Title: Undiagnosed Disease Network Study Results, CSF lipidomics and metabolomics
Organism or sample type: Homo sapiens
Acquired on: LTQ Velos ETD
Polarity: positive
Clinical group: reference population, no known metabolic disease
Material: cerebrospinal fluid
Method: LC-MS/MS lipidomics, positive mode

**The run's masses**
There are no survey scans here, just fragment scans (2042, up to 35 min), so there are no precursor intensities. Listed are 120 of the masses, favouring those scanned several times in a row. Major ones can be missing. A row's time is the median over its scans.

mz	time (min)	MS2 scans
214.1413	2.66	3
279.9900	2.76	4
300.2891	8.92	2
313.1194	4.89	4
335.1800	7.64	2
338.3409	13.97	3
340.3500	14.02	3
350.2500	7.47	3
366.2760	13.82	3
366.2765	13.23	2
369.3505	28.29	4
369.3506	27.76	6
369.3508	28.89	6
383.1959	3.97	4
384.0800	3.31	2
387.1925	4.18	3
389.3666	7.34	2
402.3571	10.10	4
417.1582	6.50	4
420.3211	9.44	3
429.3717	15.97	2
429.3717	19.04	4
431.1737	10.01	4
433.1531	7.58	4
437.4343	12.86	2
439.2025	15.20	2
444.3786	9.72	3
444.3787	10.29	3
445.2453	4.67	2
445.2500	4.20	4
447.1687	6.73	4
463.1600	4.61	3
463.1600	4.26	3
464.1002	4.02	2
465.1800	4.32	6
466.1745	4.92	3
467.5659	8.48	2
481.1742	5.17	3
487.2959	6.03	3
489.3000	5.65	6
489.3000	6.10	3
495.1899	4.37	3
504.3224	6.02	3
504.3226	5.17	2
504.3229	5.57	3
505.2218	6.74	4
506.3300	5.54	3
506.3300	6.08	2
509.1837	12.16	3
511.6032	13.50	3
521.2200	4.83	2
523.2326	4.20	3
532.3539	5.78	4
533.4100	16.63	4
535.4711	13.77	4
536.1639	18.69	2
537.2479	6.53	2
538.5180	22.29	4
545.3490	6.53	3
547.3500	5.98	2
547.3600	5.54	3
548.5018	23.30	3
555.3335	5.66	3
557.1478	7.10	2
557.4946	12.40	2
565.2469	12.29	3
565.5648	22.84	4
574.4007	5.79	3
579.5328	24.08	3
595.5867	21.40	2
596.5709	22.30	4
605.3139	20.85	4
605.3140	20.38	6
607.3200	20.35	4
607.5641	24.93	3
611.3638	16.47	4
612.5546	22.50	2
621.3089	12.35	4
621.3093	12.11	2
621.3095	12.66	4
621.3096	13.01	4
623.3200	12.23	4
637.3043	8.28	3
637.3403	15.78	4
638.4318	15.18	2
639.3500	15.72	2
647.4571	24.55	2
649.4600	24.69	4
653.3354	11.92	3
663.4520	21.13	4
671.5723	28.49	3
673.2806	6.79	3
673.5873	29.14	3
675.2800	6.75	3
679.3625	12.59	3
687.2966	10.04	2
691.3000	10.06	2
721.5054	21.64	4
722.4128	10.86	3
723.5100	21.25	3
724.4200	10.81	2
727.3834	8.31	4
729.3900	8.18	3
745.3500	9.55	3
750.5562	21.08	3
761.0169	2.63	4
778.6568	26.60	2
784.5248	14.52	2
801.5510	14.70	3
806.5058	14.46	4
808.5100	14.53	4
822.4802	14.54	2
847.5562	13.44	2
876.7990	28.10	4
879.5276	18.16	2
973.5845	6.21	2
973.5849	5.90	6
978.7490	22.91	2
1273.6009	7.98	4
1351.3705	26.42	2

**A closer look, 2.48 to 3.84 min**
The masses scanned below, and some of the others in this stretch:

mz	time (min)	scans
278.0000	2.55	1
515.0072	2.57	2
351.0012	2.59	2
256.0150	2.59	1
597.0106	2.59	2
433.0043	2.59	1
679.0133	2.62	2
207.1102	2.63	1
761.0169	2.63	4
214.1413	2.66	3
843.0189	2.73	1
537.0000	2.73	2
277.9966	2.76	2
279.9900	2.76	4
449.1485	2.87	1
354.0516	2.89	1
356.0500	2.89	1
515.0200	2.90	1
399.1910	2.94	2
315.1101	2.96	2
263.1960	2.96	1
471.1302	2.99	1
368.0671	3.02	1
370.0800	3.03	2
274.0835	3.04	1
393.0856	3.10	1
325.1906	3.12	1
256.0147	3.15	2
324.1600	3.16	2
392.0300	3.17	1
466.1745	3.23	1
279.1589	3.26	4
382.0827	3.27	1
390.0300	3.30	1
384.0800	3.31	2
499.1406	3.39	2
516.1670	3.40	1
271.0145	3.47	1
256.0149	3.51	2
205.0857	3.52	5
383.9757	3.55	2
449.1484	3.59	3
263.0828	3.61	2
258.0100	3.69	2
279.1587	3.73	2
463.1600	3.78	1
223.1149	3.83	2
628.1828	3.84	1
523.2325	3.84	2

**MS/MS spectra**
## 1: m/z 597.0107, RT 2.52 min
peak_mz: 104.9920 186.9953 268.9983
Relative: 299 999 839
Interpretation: Probably not a sample metabolite as such: salt cluster ion, C14H21O14Na8+.

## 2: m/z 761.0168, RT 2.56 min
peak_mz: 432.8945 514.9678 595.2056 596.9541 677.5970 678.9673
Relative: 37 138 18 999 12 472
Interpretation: Probably not a sample metabolite as such: salt cluster ion, C18H27O18Na10+. A better scan would help confirm this.

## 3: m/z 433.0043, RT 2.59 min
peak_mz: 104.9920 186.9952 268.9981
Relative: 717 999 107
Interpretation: Probably not a sample metabolite as such: salt cluster ion, C10H15O10Na6+.

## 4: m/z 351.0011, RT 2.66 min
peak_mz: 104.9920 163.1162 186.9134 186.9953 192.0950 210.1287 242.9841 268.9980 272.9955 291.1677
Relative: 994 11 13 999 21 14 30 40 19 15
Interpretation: Probably not a sample metabolite as such: salt cluster ion, C8H12O8Na5+.

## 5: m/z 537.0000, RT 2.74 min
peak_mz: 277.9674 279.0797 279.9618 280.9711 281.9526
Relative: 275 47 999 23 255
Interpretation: Likely inorganic or metal-containing ion.

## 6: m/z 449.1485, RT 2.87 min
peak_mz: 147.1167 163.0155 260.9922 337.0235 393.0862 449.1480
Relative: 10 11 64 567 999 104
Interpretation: Neutral losses: C4H8 to 393.0862. Formula candidates: C19H31O8P2+, score 0.18.

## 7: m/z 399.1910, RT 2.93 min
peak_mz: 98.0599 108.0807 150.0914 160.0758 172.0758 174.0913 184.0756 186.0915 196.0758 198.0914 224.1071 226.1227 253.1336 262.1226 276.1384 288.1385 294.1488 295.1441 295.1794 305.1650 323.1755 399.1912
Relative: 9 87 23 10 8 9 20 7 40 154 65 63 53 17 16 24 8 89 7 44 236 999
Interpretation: Ion C22H27N2O5+, likely [M+H]+ of C22H26N2O5; structure open.
Peak formulas, by exact mass:
- 399.1912: C22H27N2O5+ (precursor)
- 323.1755: C20H23N2O2+ (C2H4O3 lost)
- 305.1650: C20H21N2O+ (C2H6O4 lost)
- 295.1441: C18H19N2O2+
- 288.1385: C20H18NO+
- 276.1384: C19H18NO+
- 262.1226: C18H16NO+
- 253.1336: C16H17N2O+
- 226.1227: C15H16NO+
- 224.1071: C15H14NO+
- 198.0914: C13H12NO+
- 196.0758: C13H10NO+
- 184.0756: C12H10NO+
- 160.0758: C10H10NO+
- 150.0914: C9H12NO+
- 108.0807: C7H10N+
Ranked candidates for C22H26N2O5 [M+H]+:
- CC=C1CN2C3CC45c6cc(O)ccc6N(COC)C4(O3)C2CC1C5C(=O)OC (0.13)
- other (0.87)

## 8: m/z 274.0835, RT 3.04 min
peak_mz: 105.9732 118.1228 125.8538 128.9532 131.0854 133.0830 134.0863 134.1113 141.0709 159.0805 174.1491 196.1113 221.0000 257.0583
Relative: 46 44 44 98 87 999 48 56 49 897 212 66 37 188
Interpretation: Neutral losses: NH3 to 257.0583. By mass alone: 131.0854 C10H11+.

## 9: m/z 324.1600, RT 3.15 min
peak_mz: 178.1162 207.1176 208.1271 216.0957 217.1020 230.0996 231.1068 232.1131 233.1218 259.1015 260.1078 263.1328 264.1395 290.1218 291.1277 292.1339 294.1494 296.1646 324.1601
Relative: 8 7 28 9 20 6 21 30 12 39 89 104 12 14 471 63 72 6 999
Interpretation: Neutral losses: CH2O to 294.1494. Formula candidates: C17H23FNO4+, score 0.72. Under C17H23FNO4+: fragments: 294.1494 C16H21FNO3+, 260.1078 C15H15FNO2+, 232.1131 C14H15FNO+, 217.1020 C14H14FO+.

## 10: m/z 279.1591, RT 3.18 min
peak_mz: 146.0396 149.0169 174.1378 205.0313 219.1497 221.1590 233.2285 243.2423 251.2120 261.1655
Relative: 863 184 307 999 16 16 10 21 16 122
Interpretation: Ion formula probably C16H23O4+. A better scan would help confirm this. Some main peaks are unassigned, so the spectrum may be mixed.

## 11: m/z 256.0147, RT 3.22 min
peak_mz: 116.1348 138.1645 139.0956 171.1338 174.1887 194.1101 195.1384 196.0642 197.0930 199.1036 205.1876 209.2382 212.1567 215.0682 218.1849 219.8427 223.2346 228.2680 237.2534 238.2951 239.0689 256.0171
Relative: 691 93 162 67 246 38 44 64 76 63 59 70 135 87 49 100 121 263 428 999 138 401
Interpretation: Ion formula probably C9H8Cl2N5+. Some main peaks are unassigned, so the spectrum may be mixed.

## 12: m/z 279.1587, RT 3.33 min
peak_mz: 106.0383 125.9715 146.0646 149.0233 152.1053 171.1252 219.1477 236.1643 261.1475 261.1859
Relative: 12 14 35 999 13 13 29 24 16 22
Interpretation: Ion C16H23O4+, likely [M+H]+ of C16H22O4; structure open. Likely class: Benzene and substituted derivatives.
Peak formulas, by exact mass:
- 149.0233: C8H5O3+

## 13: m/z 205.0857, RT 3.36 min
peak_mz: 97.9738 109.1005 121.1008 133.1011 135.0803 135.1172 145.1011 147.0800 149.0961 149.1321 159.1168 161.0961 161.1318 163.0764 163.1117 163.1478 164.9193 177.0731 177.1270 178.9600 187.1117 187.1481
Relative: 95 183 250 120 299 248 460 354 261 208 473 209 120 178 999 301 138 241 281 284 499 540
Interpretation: Ion formula probably C12H13O3+. A better scan would help confirm this.

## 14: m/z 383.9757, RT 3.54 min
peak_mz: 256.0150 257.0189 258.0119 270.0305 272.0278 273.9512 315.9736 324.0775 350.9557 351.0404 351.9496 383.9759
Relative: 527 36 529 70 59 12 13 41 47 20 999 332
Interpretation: Ion formula probably C15H11ClNO5S2+.
Peak formulas, by exact mass:
- 383.9759: C15H11ClNO5S2+ (precursor)
- 351.9496: C14H7ClNO4S2+ (CH4O lost)
- 270.0305: C15H9ClNO2+
- 256.0150: C14H7ClNO2+
Ranked candidates for C15H10ClNO5S2 [M+H]+:
- COC(=O)C1=C(C(=O)OC)SC(=C(Cl)c2nc3ccccc3o2)S1 (0.34)
- other (0.66)

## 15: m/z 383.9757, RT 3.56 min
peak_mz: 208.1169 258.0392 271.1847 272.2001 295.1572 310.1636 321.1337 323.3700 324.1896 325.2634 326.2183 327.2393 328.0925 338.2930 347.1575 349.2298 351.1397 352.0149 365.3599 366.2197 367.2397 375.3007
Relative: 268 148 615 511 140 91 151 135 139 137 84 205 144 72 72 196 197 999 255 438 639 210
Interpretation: Ion formula probably C15H11ClNO5S2+. A better scan would help confirm this. Some main peaks are unassigned, so the spectrum may be mixed.

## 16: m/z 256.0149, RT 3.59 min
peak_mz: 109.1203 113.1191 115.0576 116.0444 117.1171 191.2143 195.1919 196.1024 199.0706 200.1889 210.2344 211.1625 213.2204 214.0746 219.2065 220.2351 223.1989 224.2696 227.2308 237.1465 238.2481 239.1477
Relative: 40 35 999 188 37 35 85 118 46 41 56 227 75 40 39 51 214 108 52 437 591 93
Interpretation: Ion formula probably C9H8Cl2N5+. A better scan would help confirm this. Some main peaks are unassigned, so the spectrum may be mixed.

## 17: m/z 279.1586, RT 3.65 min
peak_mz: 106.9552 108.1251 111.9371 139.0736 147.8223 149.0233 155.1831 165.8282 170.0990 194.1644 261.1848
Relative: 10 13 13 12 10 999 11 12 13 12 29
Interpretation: Ion C16H23O4+, likely [M+H]+ of C16H22O4; structure open. Likely class: Benzene and substituted derivatives.
Peak formulas, by exact mass:
- 149.0233: C8H5O3+
Ranked candidates for C16H22O4 [M+H]+:
- Dibutyl phthalate, CCCCOC(=O)c1ccccc1C(=O)OCCCC (0.35)
- Diisobutyl phthalate, CC(C)COC(=O)c1ccccc1C(=O)OCC(C)C (0.06)
- Octyl hydrogen phthalate, CCCCCCCCOC(=O)c1ccccc1C(=O)O (0.06)
- other (0.53)

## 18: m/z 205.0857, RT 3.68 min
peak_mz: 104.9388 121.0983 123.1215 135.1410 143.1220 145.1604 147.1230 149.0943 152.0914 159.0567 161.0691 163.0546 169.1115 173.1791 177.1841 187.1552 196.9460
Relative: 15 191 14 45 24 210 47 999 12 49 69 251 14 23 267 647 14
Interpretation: Ion formula probably C12H13O3+. A better scan would help confirm this. Some main peaks are unassigned, so the spectrum may be mixed.

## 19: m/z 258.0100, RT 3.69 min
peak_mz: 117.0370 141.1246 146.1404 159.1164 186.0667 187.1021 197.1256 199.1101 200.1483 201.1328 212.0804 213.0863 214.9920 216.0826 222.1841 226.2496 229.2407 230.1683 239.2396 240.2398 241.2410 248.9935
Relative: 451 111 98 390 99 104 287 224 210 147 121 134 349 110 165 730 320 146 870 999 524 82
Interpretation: Unassigned.

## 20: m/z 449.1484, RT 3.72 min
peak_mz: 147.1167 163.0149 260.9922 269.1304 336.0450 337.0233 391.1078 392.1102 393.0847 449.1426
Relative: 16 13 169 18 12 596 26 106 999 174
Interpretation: Formula candidates: C20H25N4O6S+, score 0.19.

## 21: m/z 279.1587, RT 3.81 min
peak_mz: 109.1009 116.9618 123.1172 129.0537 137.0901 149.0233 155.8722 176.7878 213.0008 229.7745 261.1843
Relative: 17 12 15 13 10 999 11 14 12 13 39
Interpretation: Tentatively Dibutyl phthalate, CCCCOC(=O)c1ccccc1C(=O)OCCCC or a related isomer (C16H22O4, [M+H]+). Likely class: Benzene and substituted derivatives.
Peak formulas, by exact mass:
- 149.0233: C8H5O3+

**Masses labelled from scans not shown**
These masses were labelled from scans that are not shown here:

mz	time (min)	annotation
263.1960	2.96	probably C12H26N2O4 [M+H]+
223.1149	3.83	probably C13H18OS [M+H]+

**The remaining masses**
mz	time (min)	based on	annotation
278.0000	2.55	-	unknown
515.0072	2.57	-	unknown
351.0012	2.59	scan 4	probably a salt cluster ion
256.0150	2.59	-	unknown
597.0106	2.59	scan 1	probably a salt cluster ion
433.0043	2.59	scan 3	probably a salt cluster ion
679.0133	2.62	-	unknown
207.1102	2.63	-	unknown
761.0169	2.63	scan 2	probably a salt cluster ion
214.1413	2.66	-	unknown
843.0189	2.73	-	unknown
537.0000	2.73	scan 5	probably an inorganic or metal-containing ion
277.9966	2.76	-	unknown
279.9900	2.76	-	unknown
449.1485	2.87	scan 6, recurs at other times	unknown (perhaps background, or a peak's tail)
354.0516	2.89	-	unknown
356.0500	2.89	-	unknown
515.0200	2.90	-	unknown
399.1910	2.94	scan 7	probably C22H26N2O5 [M+H]+
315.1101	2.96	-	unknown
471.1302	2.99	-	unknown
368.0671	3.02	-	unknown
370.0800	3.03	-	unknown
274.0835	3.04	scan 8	unknown
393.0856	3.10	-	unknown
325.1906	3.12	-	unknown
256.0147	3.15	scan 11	tentatively C9H8Cl2N5+ (the spectrum may be mixed)
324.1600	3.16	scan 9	unknown
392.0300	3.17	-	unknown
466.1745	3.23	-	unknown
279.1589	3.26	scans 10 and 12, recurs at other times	probably C16H22O4 [M+H]+ (perhaps background, or a peak's tail)
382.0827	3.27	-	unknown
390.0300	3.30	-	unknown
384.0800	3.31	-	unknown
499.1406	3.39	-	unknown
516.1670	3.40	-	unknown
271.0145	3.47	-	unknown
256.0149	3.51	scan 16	tentatively C9H8Cl2N5+ (the spectrum may be mixed)
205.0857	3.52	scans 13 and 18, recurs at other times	tentatively C12H13O3+ (perhaps background, or a peak's tail)
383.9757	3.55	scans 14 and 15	tentatively C15H11ClNO5S2+
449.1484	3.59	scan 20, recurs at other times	unknown (perhaps background, or a peak's tail)
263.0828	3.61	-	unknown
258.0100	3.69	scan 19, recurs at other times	unknown (perhaps background, or a peak's tail)
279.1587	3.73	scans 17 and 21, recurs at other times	tentatively Dibutyl phthalate or an isomer, C16H22O4 [M+H]+, usually a lab contaminant (perhaps background, or a peak's tail)
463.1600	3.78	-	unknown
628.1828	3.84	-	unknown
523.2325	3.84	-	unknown